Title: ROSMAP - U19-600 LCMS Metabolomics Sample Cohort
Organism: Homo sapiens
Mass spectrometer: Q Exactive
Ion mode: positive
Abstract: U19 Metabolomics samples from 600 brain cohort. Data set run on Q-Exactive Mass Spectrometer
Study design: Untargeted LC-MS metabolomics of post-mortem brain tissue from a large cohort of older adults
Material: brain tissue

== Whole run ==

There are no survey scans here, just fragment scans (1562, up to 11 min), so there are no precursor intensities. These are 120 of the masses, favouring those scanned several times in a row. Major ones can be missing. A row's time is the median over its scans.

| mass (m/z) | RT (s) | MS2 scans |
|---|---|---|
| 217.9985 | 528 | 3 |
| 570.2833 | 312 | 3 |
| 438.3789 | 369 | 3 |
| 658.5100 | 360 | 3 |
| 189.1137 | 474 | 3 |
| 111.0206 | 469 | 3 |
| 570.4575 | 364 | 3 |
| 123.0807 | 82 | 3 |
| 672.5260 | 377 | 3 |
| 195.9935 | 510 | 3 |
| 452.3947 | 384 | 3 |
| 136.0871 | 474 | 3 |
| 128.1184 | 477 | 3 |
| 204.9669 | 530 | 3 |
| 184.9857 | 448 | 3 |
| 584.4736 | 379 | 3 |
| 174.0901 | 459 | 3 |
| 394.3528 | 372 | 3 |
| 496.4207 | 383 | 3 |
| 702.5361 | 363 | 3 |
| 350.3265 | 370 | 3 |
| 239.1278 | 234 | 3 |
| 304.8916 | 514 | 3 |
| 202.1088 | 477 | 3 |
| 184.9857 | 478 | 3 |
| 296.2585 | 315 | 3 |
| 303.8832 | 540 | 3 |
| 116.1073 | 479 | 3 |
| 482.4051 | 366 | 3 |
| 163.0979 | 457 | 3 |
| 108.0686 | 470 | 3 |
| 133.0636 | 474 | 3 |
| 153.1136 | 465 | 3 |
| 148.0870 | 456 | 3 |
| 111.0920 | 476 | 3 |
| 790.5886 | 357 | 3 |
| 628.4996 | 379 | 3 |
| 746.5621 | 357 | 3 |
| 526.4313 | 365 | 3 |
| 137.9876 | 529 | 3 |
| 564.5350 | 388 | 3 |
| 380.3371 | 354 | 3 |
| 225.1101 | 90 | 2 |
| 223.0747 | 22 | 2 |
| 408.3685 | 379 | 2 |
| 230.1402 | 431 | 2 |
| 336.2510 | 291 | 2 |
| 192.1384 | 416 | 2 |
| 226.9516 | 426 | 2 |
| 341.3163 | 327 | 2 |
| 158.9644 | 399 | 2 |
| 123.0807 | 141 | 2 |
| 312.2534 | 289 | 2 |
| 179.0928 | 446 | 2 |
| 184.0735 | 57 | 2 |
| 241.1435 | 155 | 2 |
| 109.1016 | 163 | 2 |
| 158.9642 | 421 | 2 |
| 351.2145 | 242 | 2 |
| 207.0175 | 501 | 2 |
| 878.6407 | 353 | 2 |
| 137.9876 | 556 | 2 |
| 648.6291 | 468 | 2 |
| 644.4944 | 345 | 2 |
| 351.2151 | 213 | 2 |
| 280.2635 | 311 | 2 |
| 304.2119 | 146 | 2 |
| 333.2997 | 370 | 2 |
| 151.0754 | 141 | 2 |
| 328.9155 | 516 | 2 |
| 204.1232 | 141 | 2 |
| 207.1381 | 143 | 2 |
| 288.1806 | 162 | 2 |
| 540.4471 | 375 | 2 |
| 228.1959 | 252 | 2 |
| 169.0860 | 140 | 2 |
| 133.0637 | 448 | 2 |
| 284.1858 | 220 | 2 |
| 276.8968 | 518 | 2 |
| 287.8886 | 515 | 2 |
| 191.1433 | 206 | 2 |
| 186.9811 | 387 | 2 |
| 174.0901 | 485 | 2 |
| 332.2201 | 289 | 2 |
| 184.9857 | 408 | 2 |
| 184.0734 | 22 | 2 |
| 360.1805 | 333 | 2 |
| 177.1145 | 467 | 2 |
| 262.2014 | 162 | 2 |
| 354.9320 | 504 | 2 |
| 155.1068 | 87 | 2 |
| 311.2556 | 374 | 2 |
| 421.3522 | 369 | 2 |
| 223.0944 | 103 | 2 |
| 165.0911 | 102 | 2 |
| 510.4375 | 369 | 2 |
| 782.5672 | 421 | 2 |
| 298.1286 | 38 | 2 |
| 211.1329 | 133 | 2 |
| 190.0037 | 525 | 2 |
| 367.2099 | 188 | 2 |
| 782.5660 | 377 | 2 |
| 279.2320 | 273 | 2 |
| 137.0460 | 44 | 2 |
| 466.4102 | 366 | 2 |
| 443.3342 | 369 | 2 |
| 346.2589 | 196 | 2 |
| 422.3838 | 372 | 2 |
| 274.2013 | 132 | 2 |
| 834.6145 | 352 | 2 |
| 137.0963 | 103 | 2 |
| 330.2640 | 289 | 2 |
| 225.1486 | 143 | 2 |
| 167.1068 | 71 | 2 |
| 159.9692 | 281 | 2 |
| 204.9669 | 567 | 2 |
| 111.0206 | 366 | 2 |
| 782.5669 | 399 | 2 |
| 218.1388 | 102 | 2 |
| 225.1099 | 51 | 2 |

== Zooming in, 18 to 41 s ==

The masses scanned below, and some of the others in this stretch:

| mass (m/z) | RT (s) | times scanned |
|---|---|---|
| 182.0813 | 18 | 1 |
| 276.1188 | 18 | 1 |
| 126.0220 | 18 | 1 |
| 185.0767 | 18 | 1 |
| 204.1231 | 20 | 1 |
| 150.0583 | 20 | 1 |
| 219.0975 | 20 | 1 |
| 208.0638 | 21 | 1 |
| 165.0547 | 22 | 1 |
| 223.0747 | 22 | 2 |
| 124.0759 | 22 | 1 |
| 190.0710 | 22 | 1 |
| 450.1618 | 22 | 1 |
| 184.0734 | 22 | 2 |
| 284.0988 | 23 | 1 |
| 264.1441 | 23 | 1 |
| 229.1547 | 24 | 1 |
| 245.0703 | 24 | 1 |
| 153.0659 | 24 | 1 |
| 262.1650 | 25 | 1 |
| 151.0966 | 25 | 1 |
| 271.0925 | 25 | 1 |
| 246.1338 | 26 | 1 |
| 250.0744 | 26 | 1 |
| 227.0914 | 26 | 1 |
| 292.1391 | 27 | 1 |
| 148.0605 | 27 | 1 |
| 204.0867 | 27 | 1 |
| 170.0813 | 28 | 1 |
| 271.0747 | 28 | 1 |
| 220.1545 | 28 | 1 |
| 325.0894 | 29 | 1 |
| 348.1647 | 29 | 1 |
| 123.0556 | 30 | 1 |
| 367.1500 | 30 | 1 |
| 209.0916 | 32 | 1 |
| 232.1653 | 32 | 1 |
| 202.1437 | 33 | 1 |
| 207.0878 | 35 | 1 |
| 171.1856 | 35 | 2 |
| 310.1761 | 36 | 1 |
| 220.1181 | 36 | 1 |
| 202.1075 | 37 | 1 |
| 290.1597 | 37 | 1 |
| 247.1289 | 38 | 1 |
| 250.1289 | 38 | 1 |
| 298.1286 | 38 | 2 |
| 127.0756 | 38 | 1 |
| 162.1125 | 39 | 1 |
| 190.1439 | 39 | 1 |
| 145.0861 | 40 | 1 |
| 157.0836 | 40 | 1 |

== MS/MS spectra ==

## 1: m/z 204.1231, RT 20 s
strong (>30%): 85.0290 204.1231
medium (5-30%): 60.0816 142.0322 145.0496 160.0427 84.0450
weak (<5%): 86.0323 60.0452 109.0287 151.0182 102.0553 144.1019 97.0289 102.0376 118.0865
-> Ion formula C9H18NO4+; adduct and structure open. (p = 1.00). Class: Carboxylic acids and derivatives.
Peak formulas, by exact mass:
204.1231: C9H18NO4+ (precursor)
145.0496: C6H9O4+ (C3H9N lost)
85.0290: C4H5O2+
84.0450: C4H6NO+
60.0816: C3H10N+

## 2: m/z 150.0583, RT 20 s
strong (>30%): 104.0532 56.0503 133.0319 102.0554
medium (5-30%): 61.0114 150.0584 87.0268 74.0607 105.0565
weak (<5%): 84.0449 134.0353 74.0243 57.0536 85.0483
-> Level 2: Methionine | C5H11NO2S | [M+H]+ | CSCCC(N)C(=O)O. Compound class: Organic acids and derivatives > Carboxylic acids and derivatives.
Peak formulas, by exact mass:
150.0584: C5H12NO2S+ (precursor)
133.0319: C5H9O2S+ (NH3 lost)
104.0532: C4H10NS+ (CH2O2 lost)
102.0554: C4H8NO2+ (CH4S lost)
87.0268: C4H7S+ (CH5NO2 lost)
84.0449: C4H6NO+
74.0607: C3H8NO+ (C2H4OS lost)
74.0243: C2H4NO2+ (C3H8S lost)
61.0114: C2H5S+ (C3H7NO2 lost)
56.0503: C3H6N+ (C2H6O2S lost)

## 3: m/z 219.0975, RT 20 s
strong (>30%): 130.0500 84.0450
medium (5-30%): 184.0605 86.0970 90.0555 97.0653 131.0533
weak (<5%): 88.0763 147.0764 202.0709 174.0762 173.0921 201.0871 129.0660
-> C8H15N2O5+; most likely C8H14N2O5 as [M+H]+. No structure assigned. (p = 0.97). Class: Carboxylic acids and derivatives.
Ranked candidates for C8H14N2O5 [M+H]+:
N-lactoylglutamine, CC(O)C(=O)NC(CCC(N)=O)C(=O)O (0.17)
CC(NC(=O)CCC(N)C(=O)O)C(=O)O (0.07)
Alanine glutamate, CC(N)C(=O)NC(CCC(=O)O)C(=O)O (0.04)
none of these (0.72)
Peak formulas, by exact mass:
184.0605: C8H10NO4+ (H2O + NH3 lost)
147.0764: C5H11N2O3+ (C3H4O2 lost)
130.0500: C5H8NO3+ (C3H7NO2 lost)
97.0653: C6H9O+
90.0555: C3H8NO2+
88.0763: C4H10NO+
86.0970: C5H12N+
84.0450: C4H6NO+

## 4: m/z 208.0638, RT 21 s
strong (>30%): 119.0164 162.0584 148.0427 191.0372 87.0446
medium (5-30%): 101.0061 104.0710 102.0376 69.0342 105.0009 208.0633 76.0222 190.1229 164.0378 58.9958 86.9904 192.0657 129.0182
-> Ion formula C7H14NO4S+; adduct and structure open. (p = 1.00). Class: Carboxylic acids and derivatives.
Peak formulas, by exact mass:
208.0633: C7H14NO4S+ (precursor)
191.0372: C7H11O4S+ (NH3 lost)
164.0378: C5H10NO3S+ (C2H4O lost)
162.0584: C6H12NO2S+ (CH2O2 lost)
148.0427: C5H10NO2S+ (C2H4O2 lost)
129.0182: C5H5O4+
119.0164: C4H7O2S+ (C3H7NO2 lost)
105.0009: C3H5O2S+
104.0710: C4H10NO2+
102.0376: C4H8NS+
101.0061: C4H5OS+
87.0446: C4H7O2+
86.9904: C3H3OS+
76.0222: C2H6NS+
69.0342: C4H5O+
58.9958: C2H3S+

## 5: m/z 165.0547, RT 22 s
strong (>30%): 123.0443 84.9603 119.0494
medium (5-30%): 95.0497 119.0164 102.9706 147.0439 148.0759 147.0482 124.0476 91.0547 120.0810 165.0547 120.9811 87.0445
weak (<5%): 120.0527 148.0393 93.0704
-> Ion formula C9H9O3+; adduct and structure open. (p = 1.00).
Peak formulas, by exact mass:
165.0547: C9H9O3+ (precursor)
147.0439: C9H7O2+ (H2O lost)
123.0443: C7H7O2+ (C2H2O lost)
119.0494: C8H7O+ (CH2O2 lost)
95.0497: C6H7O+ (C3H2O2 lost)
91.0547: C7H7+ (C2H2O3 lost)

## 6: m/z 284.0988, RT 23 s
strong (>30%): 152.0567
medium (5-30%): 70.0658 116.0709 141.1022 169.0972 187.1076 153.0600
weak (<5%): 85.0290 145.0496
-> C10H14N5O5+; most likely C10H13N5O5 as [M+H]+. No structure assigned. (p = 0.95). Class: Purine nucleosides.
Ranked candidates for C10H13N5O5 [M+H]+:
Guanosine, Nc1nc2c(ncn2C2OC(CO)C(O)C2O)c(=O)[nH]1 (0.18)
Crotonoside, Nc1nc(O)nc2c1ncn2C1OC(CO)C(O)C1O (0.04)
none of these (0.78)
Peak formulas, by exact mass:
169.0972: C8H13N2O2+
152.0567: C5H6N5O+
141.1022: C7H13N2O+
116.0709: C5H10NO2+
85.0290: C4H5O2+
70.0658: C4H8N+

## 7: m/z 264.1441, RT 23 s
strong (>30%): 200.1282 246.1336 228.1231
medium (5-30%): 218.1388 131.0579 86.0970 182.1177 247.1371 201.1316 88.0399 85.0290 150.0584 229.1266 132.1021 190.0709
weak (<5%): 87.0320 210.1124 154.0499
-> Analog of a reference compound (CC(C)CC(NC(C=O)C(O)C(O)C(O)CO)C(=O)O); mass difference -30.0106, -CH2O. So [M+H]+ of C11H21NO6. The link is tentative.
Peak formulas, by exact mass:
246.1336: C11H20NO5+ (H2O lost)
228.1231: C11H18NO4+ (2 H2O lost)
218.1388: C10H20NO4+ (CH2O2 lost)
210.1124: C11H16NO3+ (3 H2O lost)
200.1282: C10H18NO3+ (CH2O2 + H2O lost)
190.0709: C7H12NO5+ (C4H10O lost)
182.1177: C10H16NO2+
132.1021: C6H14NO2+
88.0399: C3H6NO2+
86.0970: C5H12N+
85.0290: C4H5O2+

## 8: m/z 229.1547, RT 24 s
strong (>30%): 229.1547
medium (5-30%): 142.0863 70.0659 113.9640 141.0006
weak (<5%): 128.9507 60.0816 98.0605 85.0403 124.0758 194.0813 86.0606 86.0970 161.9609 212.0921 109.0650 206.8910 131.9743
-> Ion formula C11H21N2O3+; adduct and structure open. (p = 0.92).
Peak formulas, by exact mass:
229.1547: C11H21N2O3+ (precursor)
142.0863: C7H12NO2+ (C4H9NO lost)
124.0758: C7H10NO+
109.0650: C7H9O+
98.0605: C5H8NO+
86.0970: C5H12N+
86.0606: C4H8NO+
85.0403: C3H5N2O+
70.0659: C4H8N+
60.0816: C3H10N+

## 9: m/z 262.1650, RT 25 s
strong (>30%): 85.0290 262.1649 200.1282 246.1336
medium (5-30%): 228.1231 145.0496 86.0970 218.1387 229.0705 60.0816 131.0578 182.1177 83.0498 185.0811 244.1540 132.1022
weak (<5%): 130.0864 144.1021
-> Lipid: CAR 5:0;O (C12H23NO5, [M+H]+).
Peak formulas, by exact mass:
262.1649: C12H24NO5+ (precursor)
246.1336: C11H20NO5+ (CH4 lost)
228.1231: C11H18NO4+
218.1387: C10H20NO4+ (C2H4O lost)
200.1282: C10H18NO3+ (C2H6O2 lost)
185.0811: C9H13O4+
182.1177: C10H16NO2+
145.0496: C6H9O4+
144.1021: C7H14NO2+
132.1022: C6H14NO2+
130.0864: C6H12NO2+
86.0970: C5H12N+
85.0290: C4H5O2+
83.0498: C5H7O+
60.0816: C3H10N+

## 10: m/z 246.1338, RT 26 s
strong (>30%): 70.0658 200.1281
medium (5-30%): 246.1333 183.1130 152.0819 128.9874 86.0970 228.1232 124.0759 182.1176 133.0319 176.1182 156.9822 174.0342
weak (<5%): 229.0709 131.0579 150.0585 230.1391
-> Appears at about the same time as scan 7, and together they fit one molecule, C11H21NO6, as [M+H]+ there and [M+H-H2O]+ here. That would make the ion C11H20NO5+.
Peak formulas, by exact mass:
246.1333: C11H20NO5+ (precursor)
228.1232: C11H18NO4+ (H2O lost)
200.1281: C10H18NO3+ (CH2O2 lost)
182.1176: C10H16NO2+ (CH2O2 + H2O lost)
124.0759: C7H10NO+
86.0970: C5H12N+
70.0658: C4H8N+

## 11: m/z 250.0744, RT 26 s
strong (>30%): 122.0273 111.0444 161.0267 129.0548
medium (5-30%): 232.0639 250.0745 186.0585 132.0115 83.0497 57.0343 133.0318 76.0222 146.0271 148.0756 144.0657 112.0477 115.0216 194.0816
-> C9H16NO5S+; most likely C9H15NO5S as [M+H]+. No structure assigned. (p = 0.96). Class: Carboxylic acids and derivatives.
Ranked candidates for C9H15NO5S [M+H]+:
CCC(=O)CC(SCC(N)C(=O)O)C(=O)O (in silico) (0.12)
none of these (0.88)
Peak formulas, by exact mass:
250.0745: C9H16NO5S+ (precursor)
232.0639: C9H14NO4S+ (H2O lost)
186.0585: C8H12NO2S+ (CH2O2 + H2O lost)
161.0267: C6H9O3S+ (C3H7NO2 lost)
148.0756: C9H10NO+
146.0271: C5H8NO2S+
144.0657: C6H10NO3+
133.0318: C5H9O2S+
132.0115: C4H6NO2S+
129.0548: C6H9O3+
122.0273: C3H8NO2S+
115.0216: C5H7OS+
111.0444: C6H7O2+
83.0497: C5H7O+
76.0222: C2H6NS+
57.0343: C3H5O+

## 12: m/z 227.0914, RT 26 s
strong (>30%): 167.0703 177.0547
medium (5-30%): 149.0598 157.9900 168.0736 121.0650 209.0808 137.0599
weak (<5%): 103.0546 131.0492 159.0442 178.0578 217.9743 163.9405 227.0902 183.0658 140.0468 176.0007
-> C11H15O5+; most likely C11H14O5 as [M+H]+. No structure assigned. (p = 0.96).
Peak formulas, by exact mass:
227.0902: C11H15O5+ (precursor)
209.0808: C11H13O4+ (H2O lost)
177.0547: C10H9O3+
167.0703: C9H11O3+ (C2H4O2 lost)
159.0442: C10H7O2+
149.0598: C9H9O2+ (C2H6O3 lost)
137.0599: C8H9O2+ (C3H6O3 lost)
131.0492: C9H7O+
121.0650: C8H9O+
103.0546: C8H7+

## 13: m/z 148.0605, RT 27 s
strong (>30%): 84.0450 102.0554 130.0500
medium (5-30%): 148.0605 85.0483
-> C5H9NO4, seen as [M+H]+. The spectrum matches glutamic acid, NC(CCC(=O)O)C(=O)O (MSI level 2). Isomers are not excluded. Compound class: Organic acids and derivatives > Carboxylic acids and derivatives.
Peak formulas, by exact mass:
148.0605: C5H10NO4+ (precursor)
130.0500: C5H8NO3+ (H2O lost)
102.0554: C4H8NO2+ (CH2O2 lost)
84.0450: C4H6NO+ (CH2O2 + H2O lost)

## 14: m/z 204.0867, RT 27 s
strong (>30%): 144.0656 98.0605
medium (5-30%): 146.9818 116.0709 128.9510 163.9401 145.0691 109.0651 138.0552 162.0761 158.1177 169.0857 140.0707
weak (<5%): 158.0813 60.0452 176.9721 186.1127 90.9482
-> C8H14NO5+; most likely C8H13NO5 as [M+H]+. No structure assigned. (p = 0.95). Class: Carboxylic acids and derivatives.
Peak formulas, by exact mass:
162.0761: C6H12NO4+ (C2H2O lost)
158.0813: C7H12NO3+ (CH2O2 lost)
144.0656: C6H10NO3+ (C2H4O2 lost)
140.0707: C7H10NO2+ (CH2O2 + H2O lost)
138.0552: C7H8NO2+
116.0709: C5H10NO2+ (C3H4O3 lost)
109.0651: C7H9O+ (CH5NO4 lost)
98.0605: C5H8NO+
60.0452: C2H6NO+

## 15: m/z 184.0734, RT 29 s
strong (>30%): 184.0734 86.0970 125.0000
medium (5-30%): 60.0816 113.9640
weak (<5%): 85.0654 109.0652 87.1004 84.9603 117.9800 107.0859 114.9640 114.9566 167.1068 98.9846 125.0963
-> Ion formula C5H15NO4P+; adduct and structure open. (p = 1.00). Class: Organonitrogen compounds.
Peak formulas, by exact mass:
184.0734: C5H15NO4P+ (precursor)
125.0000: C2H6O4P+ (C3H9N lost)
86.0970: C5H12N+ (H3PO4 lost)
85.0654: C5H9O+
60.0816: C3H10N+

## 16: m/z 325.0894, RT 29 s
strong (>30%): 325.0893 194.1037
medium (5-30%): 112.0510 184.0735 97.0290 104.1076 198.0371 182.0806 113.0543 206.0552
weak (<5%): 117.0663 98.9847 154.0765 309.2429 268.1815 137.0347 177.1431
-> Ion formula probably C13H18NaO8+. This scan alone may not settle the call.

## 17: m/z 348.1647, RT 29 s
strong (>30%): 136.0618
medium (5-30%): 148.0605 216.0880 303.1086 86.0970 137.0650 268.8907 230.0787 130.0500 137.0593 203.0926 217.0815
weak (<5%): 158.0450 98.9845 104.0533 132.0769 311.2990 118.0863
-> Precursor loses C2H7N to 303.1086. Fragments with one fitting formula: 136.0618 C5H6N5+, 130.0500 C5H8NO3+, 86.0970 C5H12N+. Possible markers: 136.0618 (protonated adenine).

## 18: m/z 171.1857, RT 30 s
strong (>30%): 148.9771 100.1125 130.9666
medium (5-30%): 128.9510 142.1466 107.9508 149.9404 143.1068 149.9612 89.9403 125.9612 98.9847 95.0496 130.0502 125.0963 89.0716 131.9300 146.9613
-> Ion formula probably C10H23N2+. This scan alone may not settle the call. Some main peaks are unassigned, so the spectrum may be mixed.

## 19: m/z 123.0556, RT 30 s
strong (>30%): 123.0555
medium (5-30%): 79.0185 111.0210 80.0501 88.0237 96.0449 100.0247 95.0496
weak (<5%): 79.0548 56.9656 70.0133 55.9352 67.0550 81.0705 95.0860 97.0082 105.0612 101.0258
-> [M+H]+ of C6H6N2O; best candidate, uncertain: Nicotinamide, NC(=O)c1cccnc1.

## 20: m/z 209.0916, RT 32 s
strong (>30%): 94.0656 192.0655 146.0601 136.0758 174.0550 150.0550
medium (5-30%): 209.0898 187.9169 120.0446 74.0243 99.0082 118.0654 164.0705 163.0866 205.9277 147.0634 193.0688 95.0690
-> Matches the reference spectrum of Kynurenine. Formula C10H12N2O3, ion [M+H]+, structure Nc1ccccc1C(=O)CC(N)C(=O)O. Isomers are not excluded. Belongs to Organooxygen compounds.
Peak formulas, by exact mass:
192.0655: C10H10NO3+ (NH3 lost)
174.0550: C10H8NO2+ (H2O + NH3 lost)
164.0705: C9H10NO2+ (CH3NO lost)
163.0866: C9H11N2O+ (CH2O2 lost)
150.0550: C8H8NO2+ (C2H5NO lost)
146.0601: C9H8NO+ (CH5NO2 lost)
136.0758: C8H10NO+ (*CC(=O)c1ccccc1N)
120.0446: C7H6NO+ (*C(=O)c1ccccc1N)
118.0654: C8H8N+ (C2H5NO3 lost)
99.0082: C4H3O3+
94.0656: C6H8N+ (*c1ccccc1N)
74.0243: C2H4NO2+

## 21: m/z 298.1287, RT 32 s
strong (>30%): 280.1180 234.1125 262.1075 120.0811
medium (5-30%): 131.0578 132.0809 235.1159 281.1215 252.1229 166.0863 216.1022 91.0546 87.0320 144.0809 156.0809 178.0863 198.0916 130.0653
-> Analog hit: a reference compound | O=CC(NC(Cc1ccccc1)C(=O)O)C(O)C(O)C(O)CO | [M+H]+ | delta -30.0106 | -CH2O. Formula C14H19NO6, [M+H]+. The formula is firmer than the structure.
Peak formulas, by exact mass:
280.1180: C14H18NO5+ (H2O lost)
262.1075: C14H16NO4+ (2 H2O lost)
252.1229: C13H18NO4+ (CH2O2 lost)
234.1125: C13H16NO3+ (CH2O2 + H2O lost)
216.1022: C13H14NO2+
198.0916: C13H12NO+
178.0863: C10H12NO2+
166.0863: C9H12NO2+
156.0809: C11H10N+
144.0809: C10H10N+
132.0809: C9H10N+
130.0653: C9H8N+
120.0811: C8H10N+
91.0546: C7H7+

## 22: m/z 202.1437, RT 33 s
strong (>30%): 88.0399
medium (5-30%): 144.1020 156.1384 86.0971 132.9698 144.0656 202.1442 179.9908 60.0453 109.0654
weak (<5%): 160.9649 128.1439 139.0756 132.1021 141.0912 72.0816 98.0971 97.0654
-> C10H20NO3+; most likely C10H19NO3 as [M+H]+. No structure assigned. (p = 0.97). Class: Carboxylic acids and derivatives.
Ranked candidates for C10H19NO3 [M+H]+:
CC(=O)CCNC(CC(C)C)C(=O)O (in silico) (0.17)
none of these (0.83)
Peak formulas, by exact mass:
202.1442: C10H20NO3+ (precursor)
156.1384: C9H18NO+ (CH2O2 lost)
144.1020: C7H14NO2+ (C3H6O lost)
144.0656: C6H10NO3+ (C4H10 lost)
141.0912: C8H13O2+ (C2H7NO lost)
139.0756: C8H11O2+
132.1021: C6H14NO2+ (C4H6O lost)
128.1439: C8H18N+ (C2H2O3 lost)
109.0654: C7H9O+
88.0399: C3H6NO2+
86.0971: C5H12N+
72.0816: C4H10N+
60.0453: C2H6NO+

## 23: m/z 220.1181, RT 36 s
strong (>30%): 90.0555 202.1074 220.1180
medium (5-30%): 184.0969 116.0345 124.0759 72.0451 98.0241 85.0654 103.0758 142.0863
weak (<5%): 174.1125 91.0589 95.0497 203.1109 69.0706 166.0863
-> C9H17NO5, seen as [M+H]+. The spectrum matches pantothenic acid, CC(C)(CO)C(O)C(=O)NCCC(=O)O (MSI level 2). (Organic oxygen compounds / Organooxygen compounds).
Peak formulas, by exact mass:
220.1180: C9H18NO5+ (precursor)
202.1074: C9H16NO4+ (H2O lost)
184.0969: C9H14NO3+ (2 H2O lost)
174.1125: C8H16NO3+ (CH2O2 lost)
166.0863: C9H12NO2+ (3 H2O lost)
142.0863: C7H12NO2+ (C2H6O3 lost)
124.0759: C7H10NO+
116.0345: C4H6NO3+ (*C(=O)NCCC(=O)O)
103.0758: C5H11O2+ (*C(O)C(C)(C)CO)
98.0241: C4H4NO2+
95.0497: C6H7O+
90.0555: C3H8NO2+
85.0654: C5H9O+
72.0451: C3H6NO+
69.0706: C5H9+

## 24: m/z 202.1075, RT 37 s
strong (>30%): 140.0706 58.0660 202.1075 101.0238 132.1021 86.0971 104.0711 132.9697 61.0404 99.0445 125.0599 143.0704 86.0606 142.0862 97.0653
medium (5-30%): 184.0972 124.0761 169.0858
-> Ion formula C9H16NO4+; adduct and structure open. (p = 0.99).
Peak formulas, by exact mass:
202.1075: C9H16NO4+ (precursor)
184.0972: C9H14NO3+ (H2O lost)
143.0704: C7H11O3+ (C2H5NO lost)
142.0862: C7H12NO2+ (C2H4O2 lost)
140.0706: C7H10NO2+ (C2H6O2 lost)
132.1021: C6H14NO2+ (C3H2O2 lost)
125.0599: C7H9O2+ (C2H7NO2 lost)
124.0761: C7H10NO+ (C2H6O3 lost)
104.0711: C4H10NO2+ (C5H6O2 lost)
101.0238: C4H5O3+
99.0445: C5H7O2+
97.0653: C6H9O+
86.0971: C5H12N+
86.0606: C4H8NO+
58.0660: C3H8N+

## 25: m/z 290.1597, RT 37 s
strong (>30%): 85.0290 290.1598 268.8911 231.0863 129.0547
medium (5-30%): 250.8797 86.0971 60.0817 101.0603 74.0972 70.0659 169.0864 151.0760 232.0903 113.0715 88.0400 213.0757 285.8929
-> Level 3: CAR 6:1;O2 | C13H23NO6 | [M+H]+. Only the carbons, unsaturation and extra oxygens of the chain are known.
Peak formulas, by exact mass:
290.1598: C13H24NO6+ (precursor)
231.0863: C10H15O6+ (C3H9N lost)
213.0757: C10H13O5+
169.0864: C9H13O3+
151.0760: C9H11O2+
129.0547: C6H9O3+
101.0603: C5H9O2+
88.0400: C3H6NO2+
86.0971: C5H12N+
85.0290: C4H5O2+
74.0972: C4H12N+
70.0659: C4H8N+
60.0817: C3H10N+

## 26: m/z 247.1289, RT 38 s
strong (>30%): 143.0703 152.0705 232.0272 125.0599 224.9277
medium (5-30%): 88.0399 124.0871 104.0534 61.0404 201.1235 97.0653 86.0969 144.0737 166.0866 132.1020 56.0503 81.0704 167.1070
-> C10H19N2O5+; most likely C10H18N2O5 as [M+H]+. No structure assigned. (p = 0.93). Class: Carboxylic acids and derivatives.
Peak formulas, by exact mass:
201.1235: C9H17N2O3+ (CH2O2 lost)
166.0866: C9H12NO2+
152.0705: C8H10NO2+
143.0703: C7H11O3+
132.1020: C6H14NO2+
125.0599: C7H9O2+
97.0653: C6H9O+
88.0399: C3H6NO2+
86.0969: C5H12N+
81.0704: C6H9+
56.0503: C3H6N+

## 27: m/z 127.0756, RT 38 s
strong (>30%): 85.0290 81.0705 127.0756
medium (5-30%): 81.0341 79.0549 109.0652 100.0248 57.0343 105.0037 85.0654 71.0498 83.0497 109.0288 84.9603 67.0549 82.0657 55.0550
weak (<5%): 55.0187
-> Ion formula C7H11O2+; adduct and structure open. (p = 1.00).
Peak formulas, by exact mass:
127.0756: C7H11O2+ (precursor)
109.0652: C7H9O+ (H2O lost)
85.0654: C5H9O+ (C2H2O lost)
85.0290: C4H5O2+ (C3H6 lost)
83.0497: C5H7O+ (C2H4O lost)
81.0705: C6H9+ (CH2O2 lost)
81.0341: C5H5O+ (C2H6O lost)
79.0549: C6H7+ (CH4O2 lost)
71.0498: C4H7O+ (C3H4O lost)
67.0549: C5H7+ (C2H4O2 lost)
57.0343: C3H5O+ (C4H6O lost)
55.0550: C4H7+ (C3H4O2 lost)

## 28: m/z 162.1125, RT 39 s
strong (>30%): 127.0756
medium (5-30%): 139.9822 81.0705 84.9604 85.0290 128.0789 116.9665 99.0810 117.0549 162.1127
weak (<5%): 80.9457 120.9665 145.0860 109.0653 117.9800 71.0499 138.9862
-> C7H16NO3+; most likely C7H12O3 as [M+NH4]+. No structure assigned. (p = 0.93).
Peak formulas, by exact mass:
162.1127: C7H16NO3+ (precursor)
145.0860: C7H13O3+ (NH3 lost)
127.0756: C7H11O2+ (H2O + NH3 lost)
117.0549: C5H9O3+ (C2H7N lost)
99.0810: C6H11O+ (CH5NO2 lost)
85.0290: C4H5O2+
81.0705: C6H9+

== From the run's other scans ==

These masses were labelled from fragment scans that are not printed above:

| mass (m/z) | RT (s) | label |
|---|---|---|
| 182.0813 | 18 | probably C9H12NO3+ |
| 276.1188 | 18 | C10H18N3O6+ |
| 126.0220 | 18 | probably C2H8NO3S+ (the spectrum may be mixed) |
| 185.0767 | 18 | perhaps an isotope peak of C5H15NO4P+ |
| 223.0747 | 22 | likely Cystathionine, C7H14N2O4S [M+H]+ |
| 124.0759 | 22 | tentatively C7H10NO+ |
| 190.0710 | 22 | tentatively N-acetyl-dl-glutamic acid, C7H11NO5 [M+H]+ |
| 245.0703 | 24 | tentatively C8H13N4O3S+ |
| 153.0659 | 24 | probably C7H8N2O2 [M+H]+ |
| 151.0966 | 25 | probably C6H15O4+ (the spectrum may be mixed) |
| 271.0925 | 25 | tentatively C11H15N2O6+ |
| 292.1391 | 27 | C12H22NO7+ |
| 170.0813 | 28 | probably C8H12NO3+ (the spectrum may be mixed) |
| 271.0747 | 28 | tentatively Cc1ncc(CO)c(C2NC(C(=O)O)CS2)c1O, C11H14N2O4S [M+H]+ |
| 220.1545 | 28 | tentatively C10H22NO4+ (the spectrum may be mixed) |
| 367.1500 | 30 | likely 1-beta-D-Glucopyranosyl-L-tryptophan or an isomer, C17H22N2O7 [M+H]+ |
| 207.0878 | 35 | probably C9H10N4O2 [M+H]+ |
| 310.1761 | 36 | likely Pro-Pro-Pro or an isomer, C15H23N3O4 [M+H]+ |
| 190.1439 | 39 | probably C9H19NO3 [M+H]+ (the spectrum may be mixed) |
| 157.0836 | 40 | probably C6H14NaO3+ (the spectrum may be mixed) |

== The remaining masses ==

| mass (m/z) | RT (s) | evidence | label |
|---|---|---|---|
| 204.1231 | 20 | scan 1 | C9H18NO4+ |
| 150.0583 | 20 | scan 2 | putatively Methionine, C5H11NO2S [M+H]+ |
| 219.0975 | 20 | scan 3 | probably C8H14N2O5 [M+H]+ |
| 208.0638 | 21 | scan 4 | C7H14NO4S+ |
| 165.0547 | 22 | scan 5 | C9H9O3+ |
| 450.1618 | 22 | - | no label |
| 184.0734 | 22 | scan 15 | C5H15NO4P+ |
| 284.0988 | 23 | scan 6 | probably C10H13N5O5 [M+H]+ |
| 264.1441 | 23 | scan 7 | probably C11H21NO6 [M+H]+ |
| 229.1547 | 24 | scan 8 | C11H21N2O3+ |
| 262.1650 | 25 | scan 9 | CAR 5:0;O, C12H23NO5 [M+H]+ |
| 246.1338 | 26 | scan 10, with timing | probably [M+H-H2O]+ of the molecule that gives 264.1441 (C11H21NO6) |
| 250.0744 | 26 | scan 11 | probably C9H15NO5S [M+H]+ |
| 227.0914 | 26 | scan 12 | probably C11H14O5 [M+H]+ |
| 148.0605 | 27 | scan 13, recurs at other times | putatively glutamic acid, C5H9NO4 [M+H]+ (perhaps background, or a peak's tail) |
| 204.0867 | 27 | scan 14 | probably C8H13NO5 [M+H]+ |
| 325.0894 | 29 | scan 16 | tentatively C13H18NaO8+ |
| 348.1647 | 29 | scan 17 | no label |
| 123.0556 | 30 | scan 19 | tentatively Nicotinamide, C6H6N2O [M+H]+ |
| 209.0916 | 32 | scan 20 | putatively Kynurenine, C10H12N2O3 [M+H]+ |
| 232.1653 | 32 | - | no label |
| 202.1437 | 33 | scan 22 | probably C10H19NO3 [M+H]+ |
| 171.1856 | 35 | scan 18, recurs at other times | tentatively C10H23N2+ (the spectrum may be mixed) (perhaps background, or a peak's tail) |
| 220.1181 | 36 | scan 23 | putatively pantothenic acid, C9H17NO5 [M+H]+ |
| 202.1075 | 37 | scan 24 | C9H16NO4+ |
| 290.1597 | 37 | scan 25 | CAR 6:1;O2, C13H23NO6 [M+H]+ |
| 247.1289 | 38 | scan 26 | probably C10H18N2O5 [M+H]+ |
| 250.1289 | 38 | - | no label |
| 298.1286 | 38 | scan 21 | probably C14H19NO6 [M+H]+ |
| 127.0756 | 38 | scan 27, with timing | probably [M+H-H2O]+ of the molecule that gives 162.1125 (C7H12O3) |
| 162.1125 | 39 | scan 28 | probably C7H12O3 [M+NH4]+ |
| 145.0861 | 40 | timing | probably [M+H]+ of the molecule that gives 162.1125 (C7H12O3) |

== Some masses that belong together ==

- At 23 s, 2 masses probably come from one molecule, C11H21NO6: 264.1441 [M+H]+ and 246.1338 [M+H-H2O]+.
- At 39 s, 3 masses probably come from one molecule, C7H12O3: 162.1125 [M+NH4]+, 145.0861 [M+H]+ and 127.0756 [M+H-H2O]+.